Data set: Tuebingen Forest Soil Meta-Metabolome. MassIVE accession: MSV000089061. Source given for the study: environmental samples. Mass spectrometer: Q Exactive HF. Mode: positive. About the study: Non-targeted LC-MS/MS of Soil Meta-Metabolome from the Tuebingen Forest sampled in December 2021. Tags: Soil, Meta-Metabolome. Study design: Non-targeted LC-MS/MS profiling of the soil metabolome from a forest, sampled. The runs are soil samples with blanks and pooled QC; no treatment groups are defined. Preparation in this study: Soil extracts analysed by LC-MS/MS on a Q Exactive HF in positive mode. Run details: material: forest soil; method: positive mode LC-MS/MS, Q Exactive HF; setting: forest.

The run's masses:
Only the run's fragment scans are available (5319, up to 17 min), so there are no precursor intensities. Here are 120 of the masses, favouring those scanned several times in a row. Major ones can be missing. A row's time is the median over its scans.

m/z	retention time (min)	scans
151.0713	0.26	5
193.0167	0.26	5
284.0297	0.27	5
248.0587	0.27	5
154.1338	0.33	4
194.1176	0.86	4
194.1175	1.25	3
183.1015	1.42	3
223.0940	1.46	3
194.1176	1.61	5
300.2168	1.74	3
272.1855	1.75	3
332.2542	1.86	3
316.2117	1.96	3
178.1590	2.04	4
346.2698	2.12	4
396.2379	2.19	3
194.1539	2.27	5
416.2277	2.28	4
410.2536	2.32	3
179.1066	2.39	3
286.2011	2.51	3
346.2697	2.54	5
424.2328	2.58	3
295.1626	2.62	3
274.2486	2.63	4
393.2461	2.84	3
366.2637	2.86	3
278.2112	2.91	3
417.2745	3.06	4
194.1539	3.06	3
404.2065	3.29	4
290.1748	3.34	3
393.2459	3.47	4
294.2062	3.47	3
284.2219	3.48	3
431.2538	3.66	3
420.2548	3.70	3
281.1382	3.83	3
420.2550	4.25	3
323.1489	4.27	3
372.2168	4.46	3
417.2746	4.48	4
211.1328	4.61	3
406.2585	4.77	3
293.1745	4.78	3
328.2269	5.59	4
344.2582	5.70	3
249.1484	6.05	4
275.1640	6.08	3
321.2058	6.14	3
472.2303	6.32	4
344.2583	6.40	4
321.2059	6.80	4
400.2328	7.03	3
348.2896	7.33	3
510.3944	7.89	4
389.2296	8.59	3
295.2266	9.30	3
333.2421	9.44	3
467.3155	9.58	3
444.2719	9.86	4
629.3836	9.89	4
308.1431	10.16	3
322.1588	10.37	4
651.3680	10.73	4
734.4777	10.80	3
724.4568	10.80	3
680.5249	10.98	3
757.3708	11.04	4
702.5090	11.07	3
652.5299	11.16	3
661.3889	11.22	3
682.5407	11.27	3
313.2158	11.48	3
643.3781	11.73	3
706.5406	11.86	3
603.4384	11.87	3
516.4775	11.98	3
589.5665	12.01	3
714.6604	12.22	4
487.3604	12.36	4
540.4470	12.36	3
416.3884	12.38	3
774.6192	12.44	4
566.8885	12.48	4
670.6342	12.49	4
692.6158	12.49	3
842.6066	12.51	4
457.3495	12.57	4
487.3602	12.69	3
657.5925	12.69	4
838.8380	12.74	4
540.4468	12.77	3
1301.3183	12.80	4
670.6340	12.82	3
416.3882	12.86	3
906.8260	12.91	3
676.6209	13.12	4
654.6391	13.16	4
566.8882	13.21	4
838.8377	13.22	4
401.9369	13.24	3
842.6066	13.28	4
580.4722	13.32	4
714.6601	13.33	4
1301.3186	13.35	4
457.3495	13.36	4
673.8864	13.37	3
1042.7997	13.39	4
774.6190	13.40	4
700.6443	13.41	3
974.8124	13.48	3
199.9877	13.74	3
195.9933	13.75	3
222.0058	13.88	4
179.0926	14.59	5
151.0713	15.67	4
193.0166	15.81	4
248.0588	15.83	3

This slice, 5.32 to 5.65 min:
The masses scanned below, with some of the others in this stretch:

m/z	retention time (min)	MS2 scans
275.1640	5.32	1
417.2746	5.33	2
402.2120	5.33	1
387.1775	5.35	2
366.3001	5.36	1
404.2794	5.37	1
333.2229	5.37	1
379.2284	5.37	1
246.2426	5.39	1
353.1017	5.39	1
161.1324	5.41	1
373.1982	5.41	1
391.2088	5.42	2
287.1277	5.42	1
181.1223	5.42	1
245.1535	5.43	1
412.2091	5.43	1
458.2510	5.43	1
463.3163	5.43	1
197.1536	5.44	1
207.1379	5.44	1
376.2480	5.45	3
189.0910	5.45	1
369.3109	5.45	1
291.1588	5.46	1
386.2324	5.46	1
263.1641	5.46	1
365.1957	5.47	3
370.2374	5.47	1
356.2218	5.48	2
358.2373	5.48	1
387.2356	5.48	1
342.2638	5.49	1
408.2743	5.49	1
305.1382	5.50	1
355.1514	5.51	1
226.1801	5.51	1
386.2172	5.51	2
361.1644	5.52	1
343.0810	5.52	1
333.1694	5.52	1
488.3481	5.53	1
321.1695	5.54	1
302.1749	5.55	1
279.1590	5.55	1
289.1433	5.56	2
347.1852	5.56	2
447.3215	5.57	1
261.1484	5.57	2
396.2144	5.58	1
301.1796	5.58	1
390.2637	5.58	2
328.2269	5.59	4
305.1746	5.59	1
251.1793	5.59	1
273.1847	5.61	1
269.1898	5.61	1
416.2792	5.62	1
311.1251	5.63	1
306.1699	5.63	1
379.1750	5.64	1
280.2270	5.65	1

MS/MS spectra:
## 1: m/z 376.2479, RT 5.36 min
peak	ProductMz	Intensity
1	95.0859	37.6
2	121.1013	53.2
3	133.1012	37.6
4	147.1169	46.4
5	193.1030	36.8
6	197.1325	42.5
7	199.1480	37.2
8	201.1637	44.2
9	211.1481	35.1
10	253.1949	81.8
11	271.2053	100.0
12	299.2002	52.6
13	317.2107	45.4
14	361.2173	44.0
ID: Ion formula probably C22H34NO4+. Confidence 0.65.
Annotated peaks: 317.2107 = C20H29O3+ (loss of C2H5NO); 299.2002 = C20H27O2+ (loss of C2H7NO2); 271.2053 = C19H27O+ (loss of C3H7NO3); 253.1949 = C19H25+ (loss of C3H9NO4); 211.1481 = C16H19+ (loss of C6H15NO4); 201.1637 = C15H21+ (loss of C7H13NO4); 199.1480 = C15H19+ (loss of C7H15NO4); 197.1325 = C15H17+ (loss of C7H17NO4); 95.0859 = C7H11+

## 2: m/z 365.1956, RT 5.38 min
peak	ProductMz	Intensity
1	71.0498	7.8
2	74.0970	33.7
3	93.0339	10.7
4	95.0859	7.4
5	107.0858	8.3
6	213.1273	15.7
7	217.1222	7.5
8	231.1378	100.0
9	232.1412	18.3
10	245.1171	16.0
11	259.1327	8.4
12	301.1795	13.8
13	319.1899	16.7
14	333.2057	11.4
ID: C20H29O6+; most likely C20H28O6 as [M+H]+. No structure assigned. Confidence 0.93.
Annotated peaks: 319.1899 = C19H27O4+ (loss of CH2O2); 301.1795 = C19H25O3+ (loss of CH2O2 + H2O); 259.1327 = C16H19O3+ (loss of C4H10O3); 245.1171 = C15H17O3+ (loss of C5H12O3); 231.1378 = C15H19O2+ (loss of C5H10O4); 217.1222 = C14H17O2+ (loss of C6H12O4); 213.1273 = C15H17O+ (loss of C5H12O5); 107.0858 = C8H11+; 95.0859 = C7H11+; 93.0339 = C6H5O+; 71.0498 = C4H7O+

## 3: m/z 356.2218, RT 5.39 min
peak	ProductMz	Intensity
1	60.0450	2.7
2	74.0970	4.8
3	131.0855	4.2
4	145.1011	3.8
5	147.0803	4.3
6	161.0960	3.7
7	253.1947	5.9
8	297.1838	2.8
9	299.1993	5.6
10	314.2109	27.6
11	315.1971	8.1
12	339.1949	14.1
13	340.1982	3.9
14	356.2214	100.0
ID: Ion formula C22H30NO3+; adduct and structure open.

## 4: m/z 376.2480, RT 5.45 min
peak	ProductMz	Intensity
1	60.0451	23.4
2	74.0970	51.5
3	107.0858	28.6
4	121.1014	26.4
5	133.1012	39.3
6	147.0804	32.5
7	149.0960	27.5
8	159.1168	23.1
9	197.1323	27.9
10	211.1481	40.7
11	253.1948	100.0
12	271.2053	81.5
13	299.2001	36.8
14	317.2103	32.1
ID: Ion formula C22H34NO4+; adduct and structure open. Confidence 1.00. Class: Prenol lipids.
Annotated peaks: 299.2001 = C20H27O2+ (loss of C2H7NO2); 271.2053 = C19H27O+ (loss of C3H7NO3); 253.1948 = C19H25+ (loss of C3H9NO4); 211.1481 = C16H19+ (loss of C6H15NO4); 197.1323 = C15H17+ (loss of C7H17NO4); 147.0804 = C10H11O+; 107.0858 = C8H11+

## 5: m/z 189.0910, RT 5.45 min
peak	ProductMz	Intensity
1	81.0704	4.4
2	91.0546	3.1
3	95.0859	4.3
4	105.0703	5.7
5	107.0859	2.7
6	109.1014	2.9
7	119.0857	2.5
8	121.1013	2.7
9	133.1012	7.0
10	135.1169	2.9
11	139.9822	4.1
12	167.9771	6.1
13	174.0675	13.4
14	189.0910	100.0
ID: Ion formula probably C12H13O2+. Confidence 0.77.
Annotated peaks: 189.0910 = C12H13O2+ (precursor); 174.0675 = C11H10O2+•; 119.0857 = C9H11+ (loss of C3H2O2); 107.0859 = C8H11+ (loss of C4H2O2); 105.0703 = C8H9+ (loss of C4H4O2); 91.0546 = C7H7+ (loss of C5H6O2); 81.0704 = C6H9+ (loss of C6H4O2)

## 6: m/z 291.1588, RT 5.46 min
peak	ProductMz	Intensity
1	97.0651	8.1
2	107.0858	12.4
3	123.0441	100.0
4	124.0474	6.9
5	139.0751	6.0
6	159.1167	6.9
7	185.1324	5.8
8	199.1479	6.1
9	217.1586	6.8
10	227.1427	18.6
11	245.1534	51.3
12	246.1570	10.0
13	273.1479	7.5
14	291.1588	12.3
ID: C17H23O4+; most likely C17H22O4 as [M+H]+. No structure assigned. Confidence 0.97.
Annotated peaks: 291.1588 = C17H23O4+ (precursor); 245.1534 = C16H21O2+ (loss of CH2O2); 227.1427 = C16H19O+ (loss of CH2O2 + H2O); 217.1586 = C15H21O+ (loss of C2H2O3); 199.1479 = C15H19+ (loss of C2H4O4); 185.1324 = C14H17+ (loss of C3H6O4); 139.0751 = C8H11O2+ (loss of C9H12O2); 123.0441 = C7H7O2+ (loss of C10H16O2); 107.0858 = C8H11+ (loss of C9H12O4); 97.0651 = C6H9O+ (loss of C11H14O3)
Possible structures for C17H22O4 [M+H]+ (probability): CC1(C(=O)O)CCCC2(C)C3CCC(=O)C=C3C(=O)CC12 11%; something else 89%

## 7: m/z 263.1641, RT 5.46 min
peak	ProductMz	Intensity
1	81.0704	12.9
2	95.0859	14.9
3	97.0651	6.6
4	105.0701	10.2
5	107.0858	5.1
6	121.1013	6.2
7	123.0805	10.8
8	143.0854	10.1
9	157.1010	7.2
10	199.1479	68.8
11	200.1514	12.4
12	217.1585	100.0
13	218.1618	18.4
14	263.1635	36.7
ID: C16H23O3+; most likely C16H22O3 as [M+H]+. No structure assigned. Confidence 0.94.
Annotated peaks: 263.1635 = C16H23O3+ (precursor); 217.1585 = C15H21O+ (loss of CH2O2); 199.1479 = C15H19+ (loss of CH2O2 + H2O); 157.1010 = C12H13+ (loss of C4H10O3); 143.0854 = C11H11+ (loss of C5H12O3); 123.0805 = C8H11O+ (loss of C8H12O2); 107.0858 = C8H11+ (loss of C8H12O3); 105.0701 = C8H9+ (loss of C8H14O3); 97.0651 = C6H9O+ (loss of C10H14O2); 95.0859 = C7H11+ (loss of C9H12O3); 81.0704 = C6H9+ (loss of C10H14O3)

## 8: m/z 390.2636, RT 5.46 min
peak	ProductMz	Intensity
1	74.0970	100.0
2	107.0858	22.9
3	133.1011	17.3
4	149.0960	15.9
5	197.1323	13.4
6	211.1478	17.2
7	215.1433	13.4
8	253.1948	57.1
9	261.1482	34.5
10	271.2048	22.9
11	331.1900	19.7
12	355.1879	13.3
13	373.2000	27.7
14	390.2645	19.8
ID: Ion formula C23H36NO4+; adduct and structure open. Confidence 0.99.
Annotated peaks: 390.2645 = C23H36NO4+ (precursor); 331.1900 = C20H27O4+ (loss of C3H9N); 261.1482 = C16H21O3+ (loss of C7H15NO); 253.1948 = C19H25+ (loss of C4H11NO4); 215.1433 = C15H19O+ (loss of C8H17NO3); 211.1478 = C16H19+ (loss of C7H17NO4); 197.1323 = C15H17+ (loss of C8H19NO4); 107.0858 = C8H11+

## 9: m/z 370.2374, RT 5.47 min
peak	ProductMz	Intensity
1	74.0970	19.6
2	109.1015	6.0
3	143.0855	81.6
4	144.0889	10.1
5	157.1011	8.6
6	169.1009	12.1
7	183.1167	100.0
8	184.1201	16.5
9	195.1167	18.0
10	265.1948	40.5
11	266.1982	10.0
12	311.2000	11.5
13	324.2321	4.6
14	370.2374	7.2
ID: C23H32NO3+; most likely C23H31NO3 as [M+H]+. No structure assigned. Confidence 0.84.
Annotated peaks: 370.2374 = C23H32NO3+ (precursor); 324.2321 = C22H30NO+ (loss of CH2O2); 265.1948 = C20H25+ (loss of C3H7NO3); 195.1167 = C15H15+ (loss of C8H17NO3); 183.1167 = C14H15+ (loss of C9H17NO3); 169.1009 = C13H13+; 157.1011 = C12H13+; 143.0855 = C11H11+; 109.1015 = C8H13+; 74.0970 = C4H12N+

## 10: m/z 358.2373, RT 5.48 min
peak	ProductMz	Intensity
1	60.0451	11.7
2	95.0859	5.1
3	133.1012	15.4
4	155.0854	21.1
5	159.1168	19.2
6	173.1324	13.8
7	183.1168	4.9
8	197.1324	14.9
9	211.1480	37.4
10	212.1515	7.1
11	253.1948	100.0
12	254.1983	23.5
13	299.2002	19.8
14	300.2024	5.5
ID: C22H32NO3+; most likely C22H31NO3 as [M+H]+. No structure assigned. Confidence 0.88. Class: Prenol lipids.
Annotated peaks: 299.2002 = C20H27O2+ (loss of C2H5NO); 253.1948 = C19H25+ (loss of C3H7NO3); 211.1480 = C16H19+ (loss of C6H13NO3); 197.1324 = C15H17+ (loss of C7H15NO3); 183.1168 = C14H15+ (loss of C8H17NO3); 155.0854 = C12H11+; 95.0859 = C7H11+; 60.0451 = C2H6NO+
Possible structures for C22H31NO3 [M+H]+ (probability): CC(=O)NC1CC2C(C)(C(=O)O)CCCC2(C)c2ccc(C(C)C)cc21 (in silico) 12%; something else 88%

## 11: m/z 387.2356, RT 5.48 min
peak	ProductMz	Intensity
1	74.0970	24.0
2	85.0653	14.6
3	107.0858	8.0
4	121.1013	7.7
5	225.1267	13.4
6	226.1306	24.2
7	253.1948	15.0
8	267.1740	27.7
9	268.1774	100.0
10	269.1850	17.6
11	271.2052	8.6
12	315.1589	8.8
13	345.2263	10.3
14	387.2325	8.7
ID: Ion formula probably C23H32NO4+. The selected precursor is its M+1 isotope peak.

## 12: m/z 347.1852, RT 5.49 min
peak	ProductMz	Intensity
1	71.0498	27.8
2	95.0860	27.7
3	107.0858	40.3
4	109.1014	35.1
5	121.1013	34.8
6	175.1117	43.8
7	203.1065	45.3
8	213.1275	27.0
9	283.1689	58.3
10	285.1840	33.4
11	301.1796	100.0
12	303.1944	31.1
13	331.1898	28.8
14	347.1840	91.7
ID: Ion formula C20H27O5+; adduct and structure open. Confidence 0.99.
Annotated peaks: 347.1840 = C20H27O5+ (precursor); 301.1796 = C19H25O3+ (loss of CH2O2); 283.1689 = C19H23O2+ (loss of CH2O2 + H2O); 213.1275 = C15H17O+ (loss of C5H10O4); 203.1065 = C13H15O2+ (loss of C7H12O3); 175.1117 = C12H15O+ (loss of C8H12O4); 109.1014 = C8H13+; 107.0858 = C8H11+; 95.0860 = C7H11+; 71.0498 = C4H7O+

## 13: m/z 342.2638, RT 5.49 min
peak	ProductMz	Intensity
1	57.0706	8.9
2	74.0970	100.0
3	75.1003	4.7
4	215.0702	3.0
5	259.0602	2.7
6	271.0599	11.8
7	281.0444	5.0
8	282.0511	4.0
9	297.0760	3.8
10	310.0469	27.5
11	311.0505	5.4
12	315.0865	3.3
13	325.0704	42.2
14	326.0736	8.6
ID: Ion formula C19H36NO4+; adduct and structure open. Confidence 0.91.
Annotated peaks: 74.0970 = C4H12N+; 57.0706 = C4H9+

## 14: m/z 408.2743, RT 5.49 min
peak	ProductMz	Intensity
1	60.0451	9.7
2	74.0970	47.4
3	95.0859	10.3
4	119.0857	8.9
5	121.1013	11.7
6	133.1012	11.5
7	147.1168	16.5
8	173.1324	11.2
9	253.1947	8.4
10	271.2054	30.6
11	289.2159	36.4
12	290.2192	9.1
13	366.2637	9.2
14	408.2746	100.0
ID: Ion formula probably C23H38NO5+. Confidence 0.79.
Annotated peaks: 408.2746 = C23H38NO5+ (precursor); 366.2637 = C21H36NO4+ (loss of C2H2O); 289.2159 = C19H29O2+ (loss of C4H9NO3); 271.2054 = C19H27O+ (loss of C4H11NO4); 119.0857 = C9H11+; 95.0859 = C7H11+; 74.0970 = C4H12N+; 60.0451 = C2H6NO+

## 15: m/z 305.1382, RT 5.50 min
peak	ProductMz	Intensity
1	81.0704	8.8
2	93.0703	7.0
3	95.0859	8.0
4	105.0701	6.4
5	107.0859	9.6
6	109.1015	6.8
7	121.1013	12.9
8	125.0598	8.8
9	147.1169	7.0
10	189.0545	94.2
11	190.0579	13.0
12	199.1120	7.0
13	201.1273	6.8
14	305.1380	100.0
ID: C17H21O5+; most likely C17H20O5 as [M+H]+. No structure assigned. Confidence 0.84.
Annotated peaks: 305.1380 = C17H21O5+ (precursor); 201.1273 = C14H17O+ (loss of C3H4O4); 199.1120 = C14H15O+ (loss of C3H6O4); 189.0545 = C11H9O3+ (loss of C6H12O2); 125.0598 = C7H9O2+ (loss of C10H12O3); 109.1015 = C8H13+ (loss of C9H8O5); 107.0859 = C8H11+ (loss of C9H10O5); 105.0701 = C8H9+; 95.0859 = C7H11+; 93.0703 = C7H9+; 81.0704 = C6H9+

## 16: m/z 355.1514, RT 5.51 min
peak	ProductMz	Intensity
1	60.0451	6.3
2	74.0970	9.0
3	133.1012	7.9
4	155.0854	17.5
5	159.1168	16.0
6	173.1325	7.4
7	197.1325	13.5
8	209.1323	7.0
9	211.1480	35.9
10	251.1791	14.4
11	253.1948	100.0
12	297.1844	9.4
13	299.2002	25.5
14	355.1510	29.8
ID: Ion formula C19H24NaO5+; adduct and structure open. This ion alone may not settle the call.

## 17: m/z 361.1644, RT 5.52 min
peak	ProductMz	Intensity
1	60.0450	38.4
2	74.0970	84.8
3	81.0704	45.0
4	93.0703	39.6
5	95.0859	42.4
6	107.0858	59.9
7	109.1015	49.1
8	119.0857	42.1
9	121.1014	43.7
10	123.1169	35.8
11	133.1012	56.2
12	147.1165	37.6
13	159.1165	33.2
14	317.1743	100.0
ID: Ion formula C20H25O6+; adduct and structure open. Confidence 0.96.
Annotated peaks: 317.1743 = C19H25O4+ (loss of CO2); 119.0857 = C9H11+; 109.1015 = C8H13+; 107.0858 = C8H11+; 95.0859 = C7H11+; 93.0703 = C7H9+; 81.0704 = C6H9+

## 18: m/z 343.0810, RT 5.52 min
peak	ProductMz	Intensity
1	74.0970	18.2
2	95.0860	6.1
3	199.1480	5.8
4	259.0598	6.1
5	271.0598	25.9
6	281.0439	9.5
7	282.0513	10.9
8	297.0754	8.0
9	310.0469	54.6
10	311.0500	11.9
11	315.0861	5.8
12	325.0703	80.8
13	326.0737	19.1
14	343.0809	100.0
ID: C18H15O7+; most likely C18H14O7 as [M+H]+. No structure assigned. Confidence 0.94.
Annotated peaks: 343.0809 = C18H15O7+ (precursor); 325.0703 = C18H13O6+ (loss of H2O); 315.0861 = C17H15O6+ (loss of CO); 310.0469 = C17H10O6+•; 297.0754 = C17H13O5+ (loss of CH2O2); 281.0439 = C16H9O5+ (loss of C2H6O2); 271.0598 = C15H11O5+ (loss of C3H4O2); 259.0598 = C14H11O5+ (loss of C4H4O2)

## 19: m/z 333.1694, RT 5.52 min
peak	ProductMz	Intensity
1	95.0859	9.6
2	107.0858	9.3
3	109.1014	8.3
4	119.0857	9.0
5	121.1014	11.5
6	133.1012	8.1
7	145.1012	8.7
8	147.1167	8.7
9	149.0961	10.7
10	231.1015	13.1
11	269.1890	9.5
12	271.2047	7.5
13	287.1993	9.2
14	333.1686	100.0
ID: Ion formula C19H25O5+; adduct and structure open. Confidence 0.97.
Annotated peaks: 333.1686 = C19H25O5+ (precursor); 231.1015 = C14H15O3+ (loss of C5H10O2); 119.0857 = C9H11+; 109.1014 = C8H13+; 107.0858 = C8H11+; 95.0859 = C7H11+

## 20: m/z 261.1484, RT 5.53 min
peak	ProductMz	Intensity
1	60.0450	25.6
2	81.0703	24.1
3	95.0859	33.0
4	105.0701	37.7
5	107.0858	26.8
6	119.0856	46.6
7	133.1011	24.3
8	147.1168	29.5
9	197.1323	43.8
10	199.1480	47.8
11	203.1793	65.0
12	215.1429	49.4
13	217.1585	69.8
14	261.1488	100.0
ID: Ion formula C16H21O3+; adduct and structure open. Confidence 0.99.
Annotated peaks: 261.1488 = C16H21O3+ (precursor); 217.1585 = C15H21O+ (loss of CO2); 215.1429 = C15H19O+ (loss of CH2O2); 199.1480 = C15H19+ (loss of CH2O3); 197.1323 = C15H17+ (loss of CH2O2 + H2O); 119.0856 = C9H11+ (loss of C7H10O3); 107.0858 = C8H11+ (loss of C8H10O3); 105.0701 = C8H9+ (loss of C8H12O3); 95.0859 = C7H11+ (loss of C9H10O3); 81.0703 = C6H9+ (loss of C10H12O3)

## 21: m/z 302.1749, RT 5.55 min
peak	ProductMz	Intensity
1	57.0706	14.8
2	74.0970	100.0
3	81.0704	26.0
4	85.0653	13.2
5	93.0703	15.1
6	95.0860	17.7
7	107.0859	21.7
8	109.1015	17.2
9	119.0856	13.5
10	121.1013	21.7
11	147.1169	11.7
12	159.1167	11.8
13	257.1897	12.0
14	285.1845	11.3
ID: Ion formula probably C18H24NO3+. Confidence 0.83.
Annotated peaks: 119.0856 = C9H11+ (loss of C9H13NO3); 109.1015 = C8H13+ (loss of C10H11NO3); 107.0859 = C8H11+ (loss of C10H13NO3); 95.0860 = C7H11+; 93.0703 = C7H9+; 85.0653 = C5H9O+; 81.0704 = C6H9+; 57.0706 = C4H9+

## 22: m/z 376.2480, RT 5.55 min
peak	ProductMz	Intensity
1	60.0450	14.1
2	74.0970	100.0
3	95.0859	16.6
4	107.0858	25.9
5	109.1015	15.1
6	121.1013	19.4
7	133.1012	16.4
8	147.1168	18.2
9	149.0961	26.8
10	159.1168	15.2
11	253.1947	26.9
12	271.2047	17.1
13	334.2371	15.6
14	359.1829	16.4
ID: Ion formula C22H34NO4+; adduct and structure open. Confidence 0.99. Class: Prenol lipids.
Annotated peaks: 253.1947 = C19H25+ (loss of C3H9NO4); 109.1015 = C8H13+; 107.0858 = C8H11+; 95.0859 = C7H11+; 74.0970 = C4H12N+; 60.0450 = C2H6NO+

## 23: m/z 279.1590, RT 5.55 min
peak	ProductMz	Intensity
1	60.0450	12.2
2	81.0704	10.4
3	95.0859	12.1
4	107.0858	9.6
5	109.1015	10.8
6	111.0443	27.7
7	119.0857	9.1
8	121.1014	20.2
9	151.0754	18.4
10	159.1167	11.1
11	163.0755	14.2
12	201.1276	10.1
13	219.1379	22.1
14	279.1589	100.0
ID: Ion formula C16H23O4+; adduct and structure open. Confidence 1.00.
Annotated peaks: 279.1589 = C16H23O4+ (precursor); 219.1379 = C14H19O2+ (loss of C2H4O2); 201.1276 = C14H17O+ (loss of C2H6O3); 163.0755 = C10H11O2+ (loss of C6H12O2); 151.0754 = C9H11O2+ (loss of C7H12O2); 119.0857 = C9H11+ (loss of C7H12O4); 111.0443 = C6H7O2+ (loss of C10H16O2); 109.1015 = C8H13+ (loss of C8H10O4); 107.0858 = C8H11+ (loss of C8H12O4); 95.0859 = C7H11+ (loss of C9H12O4); 81.0704 = C6H9+ (loss of C10H14O4)

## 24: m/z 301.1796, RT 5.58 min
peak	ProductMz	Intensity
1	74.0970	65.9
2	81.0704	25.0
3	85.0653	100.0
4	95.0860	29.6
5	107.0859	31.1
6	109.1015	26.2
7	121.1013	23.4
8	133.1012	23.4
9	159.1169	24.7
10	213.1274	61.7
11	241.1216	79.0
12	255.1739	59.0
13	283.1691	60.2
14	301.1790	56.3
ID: Ion formula C19H25O3+; adduct and structure open. Confidence 0.99.
Annotated peaks: 301.1790 = C19H25O3+ (precursor); 283.1691 = C19H23O2+ (loss of H2O); 255.1739 = C18H23O+ (loss of CH2O2); 213.1274 = C15H17O+ (loss of C4H8O2); 109.1015 = C8H13+ (loss of C11H12O3); 107.0859 = C8H11+ (loss of C11H14O3); 95.0860 = C7H11+; 85.0653 = C5H9O+; 81.0704 = C6H9+

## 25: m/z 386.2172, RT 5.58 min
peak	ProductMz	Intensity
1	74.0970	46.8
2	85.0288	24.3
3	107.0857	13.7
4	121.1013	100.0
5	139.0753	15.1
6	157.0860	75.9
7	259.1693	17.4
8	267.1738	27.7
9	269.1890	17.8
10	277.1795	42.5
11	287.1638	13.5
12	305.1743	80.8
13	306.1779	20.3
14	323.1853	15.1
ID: Ion formula C19H32NO7+; adduct and structure open. Confidence 1.00.
Annotated peaks: 323.1853 = C18H27O5+ (loss of CH5NO2); 305.1743 = C18H25O4+; 287.1638 = C18H23O3+; 277.1795 = C17H25O3+ (loss of C2H7NO4); 259.1693 = C17H23O2+; 157.0860 = C8H13O3+; 139.0753 = C8H11O2+; 107.0857 = C8H11+; 85.0288 = C4H5O2+

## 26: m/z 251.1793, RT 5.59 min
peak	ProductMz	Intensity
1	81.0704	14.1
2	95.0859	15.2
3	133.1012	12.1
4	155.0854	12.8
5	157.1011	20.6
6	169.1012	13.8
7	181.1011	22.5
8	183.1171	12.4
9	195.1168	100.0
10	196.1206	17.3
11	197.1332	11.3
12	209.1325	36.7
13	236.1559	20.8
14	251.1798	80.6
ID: Ion formula C19H23+; adduct and structure open. Confidence 0.99.
Annotated peaks: 251.1798 = C19H23+ (precursor); 236.1559 = C18H20+•; 209.1325 = C16H17+ (loss of C3H6); 197.1332 = C15H17+ (loss of C4H6); 195.1168 = C15H15+ (loss of C4H8); 183.1171 = C14H15+ (loss of C5H8); 181.1011 = C14H13+ (loss of C5H10); 169.1012 = C13H13+ (loss of C6H10); 157.1011 = C12H13+ (loss of C7H10); 155.0854 = C12H11+ (loss of C7H12); 95.0859 = C7H11+ (loss of C12H12); 81.0704 = C6H9+ (loss of C13H14)

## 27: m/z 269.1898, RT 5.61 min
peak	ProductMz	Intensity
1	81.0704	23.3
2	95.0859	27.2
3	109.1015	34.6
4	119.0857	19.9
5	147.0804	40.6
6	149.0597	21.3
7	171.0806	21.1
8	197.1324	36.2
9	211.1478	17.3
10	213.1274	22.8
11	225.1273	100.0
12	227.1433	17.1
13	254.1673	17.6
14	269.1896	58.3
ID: Ion formula C19H25O+; adduct and structure open. Confidence 1.00.
Annotated peaks: 269.1896 = C19H25O+ (precursor); 254.1673 = C18H22O+•; 227.1433 = C16H19O+ (loss of C3H6); 225.1273 = C16H17O+ (loss of C3H8); 213.1274 = C15H17O+ (loss of C4H8); 211.1478 = C16H19+ (loss of C3H6O); 197.1324 = C15H17+ (loss of C4H8O); 171.0806 = C12H11O+ (loss of C7H14); 147.0804 = C10H11O+ (loss of C9H14); 119.0857 = C9H11+ (loss of C10H14O); 109.1015 = C8H13+ (loss of C11H12O); 95.0859 = C7H11+ (loss of C12H14O); 81.0704 = C6H9+ (loss of C13H16O)

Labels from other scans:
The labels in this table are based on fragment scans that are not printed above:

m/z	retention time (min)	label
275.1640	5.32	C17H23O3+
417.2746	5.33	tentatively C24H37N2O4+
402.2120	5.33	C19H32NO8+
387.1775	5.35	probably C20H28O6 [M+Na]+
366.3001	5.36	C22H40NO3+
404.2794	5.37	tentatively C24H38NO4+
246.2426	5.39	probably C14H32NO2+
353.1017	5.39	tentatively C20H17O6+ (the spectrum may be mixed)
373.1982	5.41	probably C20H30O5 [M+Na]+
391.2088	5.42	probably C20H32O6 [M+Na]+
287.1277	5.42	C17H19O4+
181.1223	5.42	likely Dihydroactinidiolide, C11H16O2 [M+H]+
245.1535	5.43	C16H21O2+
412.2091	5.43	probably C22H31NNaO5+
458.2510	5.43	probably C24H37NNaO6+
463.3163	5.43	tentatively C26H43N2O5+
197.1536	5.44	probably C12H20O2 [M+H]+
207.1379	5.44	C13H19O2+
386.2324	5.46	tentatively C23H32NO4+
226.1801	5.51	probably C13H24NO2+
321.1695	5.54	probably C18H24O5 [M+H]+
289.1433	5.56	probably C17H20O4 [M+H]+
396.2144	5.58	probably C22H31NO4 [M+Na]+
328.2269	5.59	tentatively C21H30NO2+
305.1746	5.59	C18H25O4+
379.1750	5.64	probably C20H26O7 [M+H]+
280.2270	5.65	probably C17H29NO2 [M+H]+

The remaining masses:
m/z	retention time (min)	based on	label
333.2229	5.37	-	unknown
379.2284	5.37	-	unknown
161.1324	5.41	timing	probably [M+H-2H2O]+ of the molecule that gives 197.1536 (C12H20O2)
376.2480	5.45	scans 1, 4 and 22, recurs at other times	tentatively C22H34NO4+ (perhaps background, or a peak's tail)
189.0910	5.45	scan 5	tentatively C12H13O2+
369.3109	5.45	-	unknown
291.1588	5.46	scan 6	probably C17H22O4 [M+H]+
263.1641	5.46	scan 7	probably C16H22O3 [M+H]+
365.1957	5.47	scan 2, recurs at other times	probably C20H28O6 [M+H]+ (perhaps background, or a peak's tail)
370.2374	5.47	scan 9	probably C23H31NO3 [M+H]+
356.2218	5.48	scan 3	probably C22H30NO3+
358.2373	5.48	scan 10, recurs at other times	probably C22H31NO3 [M+H]+ (perhaps background, or a peak's tail)
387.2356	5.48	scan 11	perhaps an isotope peak of C23H32NO4+
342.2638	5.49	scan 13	C19H36NO4+
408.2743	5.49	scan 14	tentatively C23H38NO5+
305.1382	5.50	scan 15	probably C17H20O5 [M+H]+
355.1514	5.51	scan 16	probably C19H24NaO5+
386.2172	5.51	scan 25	C19H32NO7+
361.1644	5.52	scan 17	C20H25O6+
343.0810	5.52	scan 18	probably C18H14O7 [M+H]+
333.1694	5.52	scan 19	C19H25O5+
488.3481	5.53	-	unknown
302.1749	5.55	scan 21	tentatively C18H24NO3+
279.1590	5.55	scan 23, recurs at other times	C16H23O4+ (perhaps background, or a peak's tail)
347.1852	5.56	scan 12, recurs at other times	C20H27O5+ (perhaps background, or a peak's tail)
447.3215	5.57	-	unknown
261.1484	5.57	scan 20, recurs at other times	C16H21O3+ (perhaps background, or a peak's tail)
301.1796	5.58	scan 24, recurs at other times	C19H25O3+ (perhaps background, or a peak's tail)
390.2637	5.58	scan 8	C23H36NO4+
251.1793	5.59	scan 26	C19H23+
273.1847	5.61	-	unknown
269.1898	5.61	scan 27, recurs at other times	C19H25O+ (perhaps background, or a peak's tail)
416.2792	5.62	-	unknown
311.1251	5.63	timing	probably [M+Na]+ of the molecule that gives 289.1433 (C17H20O4)
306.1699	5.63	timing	probably [M+NH4]+ of the molecule that gives 289.1433 (C17H20O4)

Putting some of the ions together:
- At 5.44 min, 2 masses probably come from one molecule, C12H20O2: 197.1536 [M+H]+ and 161.1324 [M+H-2H2O]+.
- At 5.56 min, 3 masses probably come from one molecule, C17H20O4: 289.1433 [M+H]+, 311.1251 [M+Na]+ and 306.1699 [M+NH4]+.